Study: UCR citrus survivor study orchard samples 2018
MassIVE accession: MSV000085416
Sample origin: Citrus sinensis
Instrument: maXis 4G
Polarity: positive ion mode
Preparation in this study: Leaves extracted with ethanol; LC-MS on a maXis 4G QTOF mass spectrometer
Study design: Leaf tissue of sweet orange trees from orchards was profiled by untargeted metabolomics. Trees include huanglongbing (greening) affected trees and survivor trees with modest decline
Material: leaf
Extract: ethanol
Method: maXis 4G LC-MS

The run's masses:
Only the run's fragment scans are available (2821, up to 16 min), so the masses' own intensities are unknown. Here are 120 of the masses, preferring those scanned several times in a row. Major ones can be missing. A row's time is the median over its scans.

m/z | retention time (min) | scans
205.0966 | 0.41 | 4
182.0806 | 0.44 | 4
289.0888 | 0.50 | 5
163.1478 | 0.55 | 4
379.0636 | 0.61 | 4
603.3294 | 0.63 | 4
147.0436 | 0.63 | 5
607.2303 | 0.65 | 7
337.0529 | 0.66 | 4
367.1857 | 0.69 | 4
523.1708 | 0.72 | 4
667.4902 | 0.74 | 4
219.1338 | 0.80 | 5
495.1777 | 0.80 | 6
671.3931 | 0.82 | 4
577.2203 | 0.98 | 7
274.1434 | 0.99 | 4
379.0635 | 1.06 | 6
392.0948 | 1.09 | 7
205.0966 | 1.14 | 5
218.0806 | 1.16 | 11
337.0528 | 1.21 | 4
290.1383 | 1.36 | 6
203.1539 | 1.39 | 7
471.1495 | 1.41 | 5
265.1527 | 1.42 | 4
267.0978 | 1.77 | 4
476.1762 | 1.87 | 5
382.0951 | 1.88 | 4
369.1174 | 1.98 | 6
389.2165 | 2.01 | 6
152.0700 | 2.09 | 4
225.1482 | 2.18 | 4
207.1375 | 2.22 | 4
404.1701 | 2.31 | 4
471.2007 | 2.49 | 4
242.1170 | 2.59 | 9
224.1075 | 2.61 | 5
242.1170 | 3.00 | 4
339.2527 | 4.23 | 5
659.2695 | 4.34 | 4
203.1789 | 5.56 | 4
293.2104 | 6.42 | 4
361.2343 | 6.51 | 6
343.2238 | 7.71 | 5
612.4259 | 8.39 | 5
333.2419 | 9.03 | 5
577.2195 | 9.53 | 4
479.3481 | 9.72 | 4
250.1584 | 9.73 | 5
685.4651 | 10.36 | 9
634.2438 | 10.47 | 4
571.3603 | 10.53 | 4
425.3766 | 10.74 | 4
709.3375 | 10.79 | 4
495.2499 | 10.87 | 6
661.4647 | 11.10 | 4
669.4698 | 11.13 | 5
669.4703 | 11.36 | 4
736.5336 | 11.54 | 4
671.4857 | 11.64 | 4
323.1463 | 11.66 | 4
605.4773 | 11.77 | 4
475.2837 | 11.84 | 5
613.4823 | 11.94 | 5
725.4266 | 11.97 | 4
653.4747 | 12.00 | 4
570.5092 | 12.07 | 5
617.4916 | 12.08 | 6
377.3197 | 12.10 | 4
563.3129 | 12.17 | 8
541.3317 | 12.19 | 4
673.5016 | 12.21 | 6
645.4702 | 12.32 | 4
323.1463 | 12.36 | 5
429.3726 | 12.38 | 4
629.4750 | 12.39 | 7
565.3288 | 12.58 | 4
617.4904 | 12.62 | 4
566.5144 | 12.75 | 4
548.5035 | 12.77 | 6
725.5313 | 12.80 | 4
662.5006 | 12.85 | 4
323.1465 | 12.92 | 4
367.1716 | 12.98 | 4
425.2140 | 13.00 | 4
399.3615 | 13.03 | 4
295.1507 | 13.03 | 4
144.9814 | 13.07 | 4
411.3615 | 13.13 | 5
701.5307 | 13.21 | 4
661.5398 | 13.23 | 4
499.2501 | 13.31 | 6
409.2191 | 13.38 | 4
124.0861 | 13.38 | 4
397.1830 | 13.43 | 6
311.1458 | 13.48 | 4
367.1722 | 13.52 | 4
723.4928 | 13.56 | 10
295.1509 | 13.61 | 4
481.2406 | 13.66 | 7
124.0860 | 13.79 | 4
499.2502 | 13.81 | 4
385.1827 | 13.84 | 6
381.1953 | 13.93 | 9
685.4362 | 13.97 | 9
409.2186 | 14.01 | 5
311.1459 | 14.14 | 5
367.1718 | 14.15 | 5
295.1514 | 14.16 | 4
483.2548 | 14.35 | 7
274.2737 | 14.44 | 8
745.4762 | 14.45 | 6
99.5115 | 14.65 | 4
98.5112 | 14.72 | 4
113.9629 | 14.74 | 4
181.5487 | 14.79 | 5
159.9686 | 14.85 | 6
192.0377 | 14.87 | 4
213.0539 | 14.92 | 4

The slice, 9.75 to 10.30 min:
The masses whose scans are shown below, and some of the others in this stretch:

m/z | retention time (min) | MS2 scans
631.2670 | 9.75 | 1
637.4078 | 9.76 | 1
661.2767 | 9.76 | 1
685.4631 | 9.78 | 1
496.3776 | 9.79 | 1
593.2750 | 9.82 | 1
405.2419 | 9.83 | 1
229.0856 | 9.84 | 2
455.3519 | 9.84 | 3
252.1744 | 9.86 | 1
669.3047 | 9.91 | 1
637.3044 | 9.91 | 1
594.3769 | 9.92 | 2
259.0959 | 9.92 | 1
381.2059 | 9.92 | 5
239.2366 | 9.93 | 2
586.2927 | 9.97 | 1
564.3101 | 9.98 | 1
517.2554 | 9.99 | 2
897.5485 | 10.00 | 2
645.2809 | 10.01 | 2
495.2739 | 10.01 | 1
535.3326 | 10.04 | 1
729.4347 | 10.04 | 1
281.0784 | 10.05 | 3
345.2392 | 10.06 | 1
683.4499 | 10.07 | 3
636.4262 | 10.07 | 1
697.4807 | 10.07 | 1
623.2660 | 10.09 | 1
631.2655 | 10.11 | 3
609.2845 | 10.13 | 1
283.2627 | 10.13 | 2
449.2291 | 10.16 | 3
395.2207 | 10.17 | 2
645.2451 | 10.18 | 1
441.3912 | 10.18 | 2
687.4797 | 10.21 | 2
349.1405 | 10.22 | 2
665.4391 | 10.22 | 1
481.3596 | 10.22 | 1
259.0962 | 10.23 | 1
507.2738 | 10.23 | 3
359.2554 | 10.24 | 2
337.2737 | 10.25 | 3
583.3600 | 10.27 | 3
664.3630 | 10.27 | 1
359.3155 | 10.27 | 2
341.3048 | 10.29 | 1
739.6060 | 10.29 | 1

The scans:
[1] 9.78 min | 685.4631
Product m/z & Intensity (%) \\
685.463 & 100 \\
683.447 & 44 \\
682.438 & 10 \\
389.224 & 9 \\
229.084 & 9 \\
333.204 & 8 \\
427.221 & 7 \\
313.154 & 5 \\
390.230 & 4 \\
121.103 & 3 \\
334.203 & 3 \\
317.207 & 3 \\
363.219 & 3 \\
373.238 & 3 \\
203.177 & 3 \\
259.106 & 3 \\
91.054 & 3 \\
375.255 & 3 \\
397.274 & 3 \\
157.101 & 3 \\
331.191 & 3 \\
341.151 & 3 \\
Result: Fragments with one fitting formula: 157.101 C12H13+, 91.054 C7H7+. Formula: undetermined. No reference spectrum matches.

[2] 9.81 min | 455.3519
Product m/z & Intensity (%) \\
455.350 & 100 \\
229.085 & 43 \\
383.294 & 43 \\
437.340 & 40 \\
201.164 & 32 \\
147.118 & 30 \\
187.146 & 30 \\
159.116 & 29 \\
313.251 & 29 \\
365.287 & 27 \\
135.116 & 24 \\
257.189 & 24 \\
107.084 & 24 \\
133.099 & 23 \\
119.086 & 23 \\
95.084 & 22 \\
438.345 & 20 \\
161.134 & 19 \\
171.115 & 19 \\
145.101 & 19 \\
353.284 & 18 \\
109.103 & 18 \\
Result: Composition C30H47O3+; not identified further.
Peak assignments: 455.350 = C30H47O3+ precursor; 437.340 = C30H45O2+ (loss of H2O); 383.294 = C26H39O2+ (loss of C4H8O); 353.284 = C25H37O+; 313.251 = C22H33O+; 257.189 = C18H25O+; 229.085 = C14H13O3+; 171.115 = C13H15+; 159.116 = C12H15+; 145.101 = C11H13+; 135.116 = C10H15+; 107.084 = C8H11+; 95.084 = C7H11+

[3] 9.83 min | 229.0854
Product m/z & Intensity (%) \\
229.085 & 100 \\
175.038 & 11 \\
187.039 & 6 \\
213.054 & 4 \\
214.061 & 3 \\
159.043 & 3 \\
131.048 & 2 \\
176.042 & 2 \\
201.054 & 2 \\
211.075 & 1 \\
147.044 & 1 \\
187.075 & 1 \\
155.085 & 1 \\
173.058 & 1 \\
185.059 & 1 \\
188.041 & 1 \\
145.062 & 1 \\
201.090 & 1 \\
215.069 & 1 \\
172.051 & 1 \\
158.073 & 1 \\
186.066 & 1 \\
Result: Composition C14H13O3+; not identified further. Likely class: Coumarins and derivatives.
Peak assignments: 229.085 = C14H13O3+ precursor; 215.069 = C13H11O3+ (loss of CH2); 214.061 = C13H10O3+•; 213.054 = C13H9O3+ (loss of CH4); 211.075 = C14H11O2+ (loss of H2O); 201.090 = C13H13O2+ (loss of CO); 201.054 = C12H9O3+ (loss of C2H4); 187.075 = C12H11O2+ (loss of C2H2O); 187.039 = C11H7O3+ (loss of C3H6); 185.059 = C12H9O2+ (loss of C2H4O); 175.038 = C10H7O3+ (loss of C4H6); 173.058 = C11H9O2+ (loss of C3H4O); 159.043 = C10H7O2+ (loss of C4H6O); 155.085 = C12H11+ (loss of C2H2O3); 147.044 = C9H7O2+ (loss of C5H6O); 131.048 = C9H7O+ (loss of C5H6O2)

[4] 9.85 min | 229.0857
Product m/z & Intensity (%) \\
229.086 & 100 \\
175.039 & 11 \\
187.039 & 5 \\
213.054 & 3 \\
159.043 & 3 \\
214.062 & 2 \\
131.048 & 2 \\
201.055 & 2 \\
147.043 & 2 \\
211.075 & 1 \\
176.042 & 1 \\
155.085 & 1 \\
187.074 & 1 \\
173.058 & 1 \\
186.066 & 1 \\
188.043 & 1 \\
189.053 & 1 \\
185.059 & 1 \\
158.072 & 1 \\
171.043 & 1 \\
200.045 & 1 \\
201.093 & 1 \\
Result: Composition C14H13O3+; not identified further. Likely class: Coumarins and derivatives.
Peak assignments: 229.086 = C14H13O3+ precursor; 214.062 = C13H10O3+•; 213.054 = C13H9O3+ (loss of CH4); 201.055 = C12H9O3+ (loss of C2H4); 187.074 = C12H11O2+ (loss of C2H2O); 187.039 = C11H7O3+ (loss of C3H6); 185.059 = C12H9O2+ (loss of C2H4O); 175.039 = C10H7O3+ (loss of C4H6); 171.043 = C11H7O2+ (loss of C3H6O); 159.043 = C10H7O2+ (loss of C4H6O); 155.085 = C12H11+ (loss of C2H2O3); 147.043 = C9H7O2+ (loss of C5H6O); 131.048 = C9H7O+ (loss of C5H6O2)

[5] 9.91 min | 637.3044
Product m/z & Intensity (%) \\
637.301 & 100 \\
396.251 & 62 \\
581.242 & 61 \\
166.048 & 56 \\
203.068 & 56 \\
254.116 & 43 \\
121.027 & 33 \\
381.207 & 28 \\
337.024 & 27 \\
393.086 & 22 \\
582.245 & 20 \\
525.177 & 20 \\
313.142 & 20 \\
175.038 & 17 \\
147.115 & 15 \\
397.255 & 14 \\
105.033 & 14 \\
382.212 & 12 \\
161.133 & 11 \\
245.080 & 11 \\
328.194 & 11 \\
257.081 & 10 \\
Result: Precursor loses C4H8 to 581.242. Formula: undetermined. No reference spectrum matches.

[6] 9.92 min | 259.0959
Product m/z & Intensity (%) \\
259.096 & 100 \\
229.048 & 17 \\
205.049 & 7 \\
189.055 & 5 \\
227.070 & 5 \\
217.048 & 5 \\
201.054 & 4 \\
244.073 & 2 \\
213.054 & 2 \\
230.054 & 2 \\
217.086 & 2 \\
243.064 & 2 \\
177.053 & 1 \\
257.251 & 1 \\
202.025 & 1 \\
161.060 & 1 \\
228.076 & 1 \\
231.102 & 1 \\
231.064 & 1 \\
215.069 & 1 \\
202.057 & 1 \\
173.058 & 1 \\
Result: Composition C15H15O4+; not identified further. Likely class: Coumarins and derivatives.
Peak assignments: 259.096 = C15H15O4+ precursor; 244.073 = C14H12O4+•; 243.064 = C14H11O4+ (loss of CH4); 231.064 = C13H11O4+ (loss of C2H4); 229.048 = C13H9O4+ (loss of C2H6); 227.070 = C14H11O3+ (loss of CH4O); 217.086 = C13H13O3+ (loss of C2H2O); 217.048 = C12H9O4+ (loss of C3H6); 215.069 = C13H11O3+ (loss of C2H4O); 213.054 = C13H9O3+ (loss of C2H6O); 205.049 = C11H9O4+ (loss of C4H6); 201.054 = C12H9O3+ (loss of C3H6O); 177.053 = C10H9O3+ (loss of C5H6O); 161.060 = C10H9O2+ (loss of C5H6O2)

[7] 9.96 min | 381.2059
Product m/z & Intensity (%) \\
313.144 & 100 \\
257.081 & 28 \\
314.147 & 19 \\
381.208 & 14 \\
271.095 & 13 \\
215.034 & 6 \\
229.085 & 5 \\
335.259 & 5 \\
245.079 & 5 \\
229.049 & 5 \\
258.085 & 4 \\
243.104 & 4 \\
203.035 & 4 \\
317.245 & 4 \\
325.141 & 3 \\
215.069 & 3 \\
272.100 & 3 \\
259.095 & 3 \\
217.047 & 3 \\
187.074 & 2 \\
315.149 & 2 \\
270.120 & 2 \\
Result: Likely formula C24H28O4 ([M+H]+, ion C24H29O4+).

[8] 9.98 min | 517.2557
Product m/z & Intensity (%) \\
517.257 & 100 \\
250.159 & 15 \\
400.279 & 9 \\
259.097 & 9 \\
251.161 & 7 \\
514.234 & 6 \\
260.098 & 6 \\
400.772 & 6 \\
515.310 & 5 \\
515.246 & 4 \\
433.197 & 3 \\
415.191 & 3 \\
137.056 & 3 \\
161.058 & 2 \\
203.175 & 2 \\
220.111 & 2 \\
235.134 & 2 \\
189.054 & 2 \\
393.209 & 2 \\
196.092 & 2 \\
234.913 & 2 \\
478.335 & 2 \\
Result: Ion formula probably C30H38NaO6+. Another ion of the same compound would help confirm this.

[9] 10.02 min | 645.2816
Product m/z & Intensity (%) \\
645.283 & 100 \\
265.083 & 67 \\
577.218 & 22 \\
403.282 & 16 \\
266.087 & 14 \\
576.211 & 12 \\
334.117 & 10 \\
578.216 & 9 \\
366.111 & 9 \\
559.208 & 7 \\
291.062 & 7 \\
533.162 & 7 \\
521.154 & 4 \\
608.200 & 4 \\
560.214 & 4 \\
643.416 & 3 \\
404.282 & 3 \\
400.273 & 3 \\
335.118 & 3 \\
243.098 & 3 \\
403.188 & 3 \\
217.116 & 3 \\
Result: Precursor loses C5H8 to 577.218. Tentative formulas, best first: C33H45N2O9S+, score 0.17. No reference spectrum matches.

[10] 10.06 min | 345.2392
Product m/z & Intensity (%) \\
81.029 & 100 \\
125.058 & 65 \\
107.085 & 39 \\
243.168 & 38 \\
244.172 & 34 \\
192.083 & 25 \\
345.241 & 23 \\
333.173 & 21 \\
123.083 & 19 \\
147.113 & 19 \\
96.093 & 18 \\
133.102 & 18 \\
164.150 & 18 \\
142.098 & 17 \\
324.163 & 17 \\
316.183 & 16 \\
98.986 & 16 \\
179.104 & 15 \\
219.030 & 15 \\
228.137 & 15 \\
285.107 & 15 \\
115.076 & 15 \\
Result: Ion formula probably C20H34NaO3+. Some main peaks are unassigned, so the spectrum may be mixed.

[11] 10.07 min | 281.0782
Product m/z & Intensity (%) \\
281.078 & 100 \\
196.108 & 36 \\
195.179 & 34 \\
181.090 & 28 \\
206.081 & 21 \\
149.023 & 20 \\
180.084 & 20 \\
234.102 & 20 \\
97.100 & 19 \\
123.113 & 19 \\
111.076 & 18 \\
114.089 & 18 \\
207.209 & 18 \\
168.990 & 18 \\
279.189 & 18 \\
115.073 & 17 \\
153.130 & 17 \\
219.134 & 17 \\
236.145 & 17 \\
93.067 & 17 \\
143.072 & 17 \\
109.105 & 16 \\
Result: Ion formula probably C15H14NaO4+. This scan alone may not settle the call. Some main peaks are unassigned, so the spectrum may be mixed.

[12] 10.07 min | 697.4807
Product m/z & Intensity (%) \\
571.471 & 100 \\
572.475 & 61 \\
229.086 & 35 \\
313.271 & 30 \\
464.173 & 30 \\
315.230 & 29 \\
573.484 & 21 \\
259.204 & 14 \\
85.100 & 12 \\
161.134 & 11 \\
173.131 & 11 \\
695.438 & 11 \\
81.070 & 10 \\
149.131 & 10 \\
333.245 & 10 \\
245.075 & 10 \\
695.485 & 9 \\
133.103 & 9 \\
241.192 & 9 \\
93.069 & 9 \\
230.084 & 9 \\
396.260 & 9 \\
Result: Fragments with one fitting formula: 93.069 C7H9+, 85.100 C6H13+, 81.070 C6H9+. Formula: undetermined. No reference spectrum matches.

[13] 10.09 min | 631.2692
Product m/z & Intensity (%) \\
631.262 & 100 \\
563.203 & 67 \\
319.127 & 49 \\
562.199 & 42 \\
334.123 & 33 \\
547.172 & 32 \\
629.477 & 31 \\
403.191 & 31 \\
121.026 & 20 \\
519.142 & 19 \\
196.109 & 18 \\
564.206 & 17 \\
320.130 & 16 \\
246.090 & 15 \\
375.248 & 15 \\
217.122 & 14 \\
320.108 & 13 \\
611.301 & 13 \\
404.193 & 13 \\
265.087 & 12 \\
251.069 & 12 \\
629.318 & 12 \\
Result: Tentative formulas, best first: C28H43N2O14+, score 0.44. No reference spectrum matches.

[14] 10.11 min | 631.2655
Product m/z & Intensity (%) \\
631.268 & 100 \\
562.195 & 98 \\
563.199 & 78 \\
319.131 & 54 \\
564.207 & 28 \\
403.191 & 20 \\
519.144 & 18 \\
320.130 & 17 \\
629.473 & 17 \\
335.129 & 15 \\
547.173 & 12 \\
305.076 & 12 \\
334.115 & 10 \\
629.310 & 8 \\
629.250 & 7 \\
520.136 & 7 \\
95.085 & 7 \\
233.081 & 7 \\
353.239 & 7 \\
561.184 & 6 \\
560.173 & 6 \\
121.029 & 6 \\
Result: Fragments with one fitting formula: 95.085 C7H11+. Formula: undetermined. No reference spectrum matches.

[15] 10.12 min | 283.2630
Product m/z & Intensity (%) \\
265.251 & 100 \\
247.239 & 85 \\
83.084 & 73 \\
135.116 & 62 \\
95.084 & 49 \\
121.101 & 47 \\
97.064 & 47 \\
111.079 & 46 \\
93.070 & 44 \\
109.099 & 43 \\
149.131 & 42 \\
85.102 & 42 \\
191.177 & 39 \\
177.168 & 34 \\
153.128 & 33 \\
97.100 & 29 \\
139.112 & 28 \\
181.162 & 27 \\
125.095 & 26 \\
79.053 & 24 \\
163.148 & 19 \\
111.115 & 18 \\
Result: Composition C18H35O2+; not identified further. This scan alone may not settle the call.
Peak assignments: 265.251 = C18H33O+ (loss of H2O); 149.131 = C11H17+; 139.112 = C9H15O+; 135.116 = C10H15+; 125.095 = C8H13O+; 121.101 = C9H13+; 111.115 = C8H15+; 111.079 = C7H11O+; 97.064 = C6H9O+; 95.084 = C7H11+; 93.070 = C7H9+; 85.102 = C6H13+; 83.084 = C6H11+; 79.053 = C6H7+

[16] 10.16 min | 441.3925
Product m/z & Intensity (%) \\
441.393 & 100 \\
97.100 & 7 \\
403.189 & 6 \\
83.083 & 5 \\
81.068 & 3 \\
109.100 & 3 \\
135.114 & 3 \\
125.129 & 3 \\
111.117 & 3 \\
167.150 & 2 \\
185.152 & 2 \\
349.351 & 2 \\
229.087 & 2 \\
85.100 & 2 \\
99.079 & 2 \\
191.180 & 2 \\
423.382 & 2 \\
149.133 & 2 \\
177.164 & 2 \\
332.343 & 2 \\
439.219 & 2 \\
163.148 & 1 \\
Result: A weak lead: MG 24:1, C27H52O4, [M+H]+.

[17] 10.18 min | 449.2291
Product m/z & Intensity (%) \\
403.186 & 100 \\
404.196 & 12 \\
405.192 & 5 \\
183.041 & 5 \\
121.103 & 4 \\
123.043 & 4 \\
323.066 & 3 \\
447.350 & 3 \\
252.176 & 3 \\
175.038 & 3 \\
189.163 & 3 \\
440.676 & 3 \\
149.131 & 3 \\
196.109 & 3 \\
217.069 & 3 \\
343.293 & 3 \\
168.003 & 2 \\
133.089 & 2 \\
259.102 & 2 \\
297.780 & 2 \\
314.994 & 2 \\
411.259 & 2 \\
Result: Likely formula C26H34O5 ([M+Na]+, ion C26H34NaO5+).
Peak assignments: 404.196 = C24H29NaO4+•; 403.186 = C24H28NaO4+ (loss of C2H6O); 183.041 = C10H8NaO2+

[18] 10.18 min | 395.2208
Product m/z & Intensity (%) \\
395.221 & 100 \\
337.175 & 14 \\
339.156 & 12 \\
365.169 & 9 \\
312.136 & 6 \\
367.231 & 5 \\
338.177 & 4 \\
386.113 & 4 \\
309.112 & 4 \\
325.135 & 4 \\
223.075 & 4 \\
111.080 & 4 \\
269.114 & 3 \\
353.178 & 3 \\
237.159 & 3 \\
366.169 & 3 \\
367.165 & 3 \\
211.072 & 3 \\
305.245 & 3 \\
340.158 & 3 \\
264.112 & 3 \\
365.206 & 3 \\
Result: Ion formula probably C25H31O4+. This scan alone may not settle the call.

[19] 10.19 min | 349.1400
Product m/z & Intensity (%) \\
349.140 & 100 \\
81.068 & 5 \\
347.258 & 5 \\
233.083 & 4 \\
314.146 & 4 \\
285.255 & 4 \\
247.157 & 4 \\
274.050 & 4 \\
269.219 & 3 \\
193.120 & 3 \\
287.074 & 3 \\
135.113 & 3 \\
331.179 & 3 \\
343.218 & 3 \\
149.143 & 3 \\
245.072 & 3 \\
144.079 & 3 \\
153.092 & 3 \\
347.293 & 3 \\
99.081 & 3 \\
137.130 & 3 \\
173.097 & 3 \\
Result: Ion formula probably C20H22NaO4+. This scan alone may not settle the call.

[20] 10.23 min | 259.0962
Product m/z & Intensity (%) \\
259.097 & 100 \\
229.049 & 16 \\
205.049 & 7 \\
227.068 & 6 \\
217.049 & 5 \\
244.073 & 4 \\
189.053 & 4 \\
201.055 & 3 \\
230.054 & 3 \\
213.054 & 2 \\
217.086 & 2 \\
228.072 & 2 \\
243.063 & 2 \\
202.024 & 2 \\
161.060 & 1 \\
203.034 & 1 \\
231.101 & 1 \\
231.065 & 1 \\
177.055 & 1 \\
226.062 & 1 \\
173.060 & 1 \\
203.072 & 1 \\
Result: Composition C15H15O4+; not identified further. Likely class: Coumarins and derivatives.
Peak assignments: 259.097 = C15H15O4+ precursor; 244.073 = C14H12O4+•; 231.101 = C14H15O3+ (loss of CO); 229.049 = C13H9O4+ (loss of C2H6); 227.068 = C14H11O3+ (loss of CH4O); 217.086 = C13H13O3+ (loss of C2H2O); 217.049 = C12H9O4+ (loss of C3H6); 213.054 = C13H9O3+ (loss of C2H6O); 205.049 = C11H9O4+ (loss of C4H6); 189.053 = C11H9O3+ (loss of C4H6O); 173.060 = C11H9O2+ (loss of C4H6O2); 161.060 = C10H9O2+ (loss of C5H6O2)

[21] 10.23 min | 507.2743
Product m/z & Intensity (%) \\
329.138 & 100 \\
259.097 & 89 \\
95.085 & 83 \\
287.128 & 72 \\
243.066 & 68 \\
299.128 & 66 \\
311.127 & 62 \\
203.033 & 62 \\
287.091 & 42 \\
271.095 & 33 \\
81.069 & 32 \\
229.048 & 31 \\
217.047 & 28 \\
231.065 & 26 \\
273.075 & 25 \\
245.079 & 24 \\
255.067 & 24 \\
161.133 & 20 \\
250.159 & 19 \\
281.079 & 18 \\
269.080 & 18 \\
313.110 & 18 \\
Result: Fragments with one fitting formula: 95.085 C7H11+, 81.069 C6H9+. Formula: undetermined. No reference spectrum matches.

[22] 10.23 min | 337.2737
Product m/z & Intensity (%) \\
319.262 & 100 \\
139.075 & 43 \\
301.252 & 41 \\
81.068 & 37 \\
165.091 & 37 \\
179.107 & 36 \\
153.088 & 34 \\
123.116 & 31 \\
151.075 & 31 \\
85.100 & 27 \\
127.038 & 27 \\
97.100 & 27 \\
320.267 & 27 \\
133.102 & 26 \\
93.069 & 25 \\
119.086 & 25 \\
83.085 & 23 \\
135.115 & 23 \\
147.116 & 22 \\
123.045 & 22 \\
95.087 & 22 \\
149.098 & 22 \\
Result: Likely formula C21H36O3 ([M+H]+, ion C21H37O3+).
Peak assignments: 319.262 = C21H35O2+ (loss of H2O); 301.252 = C21H33O+ (loss of 2 H2O); 179.107 = C11H15O2+; 165.091 = C10H13O2+; 151.075 = C9H11O2+; 147.116 = C11H15+; 139.075 = C8H11O2+; 135.115 = C10H15+; 127.038 = C6H7O3+; 123.116 = C9H15+; 97.100 = C7H13+; 93.069 = C7H9+; 83.085 = C6H11+

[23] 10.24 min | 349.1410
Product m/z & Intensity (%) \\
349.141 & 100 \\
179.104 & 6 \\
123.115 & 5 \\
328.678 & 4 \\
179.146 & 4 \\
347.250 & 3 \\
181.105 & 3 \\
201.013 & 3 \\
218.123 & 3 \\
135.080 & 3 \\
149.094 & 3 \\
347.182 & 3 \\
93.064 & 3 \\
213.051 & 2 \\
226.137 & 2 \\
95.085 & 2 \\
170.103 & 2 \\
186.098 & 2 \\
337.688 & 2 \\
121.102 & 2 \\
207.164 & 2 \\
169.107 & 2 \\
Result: Ion formula probably C20H22NaO4+. This scan alone may not settle the call.

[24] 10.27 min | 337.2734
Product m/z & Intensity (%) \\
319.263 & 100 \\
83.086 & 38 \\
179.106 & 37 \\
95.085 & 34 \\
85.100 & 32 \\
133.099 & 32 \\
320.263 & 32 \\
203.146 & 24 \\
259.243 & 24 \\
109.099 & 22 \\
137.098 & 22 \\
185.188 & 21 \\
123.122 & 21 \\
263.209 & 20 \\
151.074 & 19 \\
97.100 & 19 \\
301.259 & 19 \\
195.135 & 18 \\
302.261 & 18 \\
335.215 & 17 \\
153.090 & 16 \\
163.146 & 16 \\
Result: Likely formula C21H36O3 ([M+H]+, ion C21H37O3+).

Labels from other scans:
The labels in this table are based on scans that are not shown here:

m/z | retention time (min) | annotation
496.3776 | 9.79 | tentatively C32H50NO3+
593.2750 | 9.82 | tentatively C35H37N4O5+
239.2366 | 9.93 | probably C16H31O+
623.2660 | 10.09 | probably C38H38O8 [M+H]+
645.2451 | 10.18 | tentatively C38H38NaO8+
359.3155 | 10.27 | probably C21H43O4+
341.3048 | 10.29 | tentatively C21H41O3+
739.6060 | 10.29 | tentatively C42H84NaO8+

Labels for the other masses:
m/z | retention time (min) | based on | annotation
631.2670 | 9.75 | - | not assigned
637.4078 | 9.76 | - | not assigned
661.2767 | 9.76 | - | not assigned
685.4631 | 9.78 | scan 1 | not assigned
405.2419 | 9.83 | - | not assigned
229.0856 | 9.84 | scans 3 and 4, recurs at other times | C14H13O3+ (perhaps background, or a peak's tail)
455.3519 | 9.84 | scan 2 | C30H47O3+
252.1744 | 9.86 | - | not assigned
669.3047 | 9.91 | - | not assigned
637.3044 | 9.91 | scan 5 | not assigned
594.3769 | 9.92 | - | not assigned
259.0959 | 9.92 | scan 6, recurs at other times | C15H15O4+ (perhaps background, or a peak's tail)
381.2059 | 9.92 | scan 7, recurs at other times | probably C24H28O4 [M+H]+ (perhaps background, or a peak's tail)
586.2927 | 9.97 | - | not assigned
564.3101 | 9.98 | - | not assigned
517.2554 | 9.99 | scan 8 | tentatively C30H38NaO6+
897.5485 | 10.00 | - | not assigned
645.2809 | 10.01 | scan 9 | not assigned
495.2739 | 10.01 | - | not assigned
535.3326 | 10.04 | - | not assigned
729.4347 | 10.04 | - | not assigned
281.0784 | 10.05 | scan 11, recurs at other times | tentatively C15H14NaO4+ (the spectrum may be mixed) (perhaps background, or a peak's tail)
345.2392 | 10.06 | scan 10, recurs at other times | tentatively C20H34NaO3+ (the spectrum may be mixed) (perhaps background, or a peak's tail)
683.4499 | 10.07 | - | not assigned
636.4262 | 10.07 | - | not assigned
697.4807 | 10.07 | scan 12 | not assigned
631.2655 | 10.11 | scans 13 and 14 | not assigned
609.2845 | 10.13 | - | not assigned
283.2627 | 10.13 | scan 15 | probably C18H35O2+
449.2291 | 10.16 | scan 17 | probably C26H34O5 [M+Na]+
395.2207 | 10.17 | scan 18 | tentatively C25H31O4+
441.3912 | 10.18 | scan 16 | tentatively MG 24:1, C27H52O4 [M+H]+
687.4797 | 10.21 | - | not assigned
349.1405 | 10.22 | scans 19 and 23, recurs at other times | tentatively C20H22NaO4+ (perhaps background, or a peak's tail)
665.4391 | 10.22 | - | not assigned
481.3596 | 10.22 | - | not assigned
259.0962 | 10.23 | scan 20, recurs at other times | C15H15O4+ (perhaps background, or a peak's tail)
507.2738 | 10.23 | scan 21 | not assigned
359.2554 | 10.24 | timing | probably [M+Na]+ of the molecule that gives 337.2737 (C21H36O3)
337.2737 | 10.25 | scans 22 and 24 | probably C21H36O3 [M+H]+
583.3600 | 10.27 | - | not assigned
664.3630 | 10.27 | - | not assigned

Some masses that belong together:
- At 10.25 min, 2 masses probably come from one molecule, C21H36O3: 337.2737 [M+H]+ and 359.2554 [M+Na]+.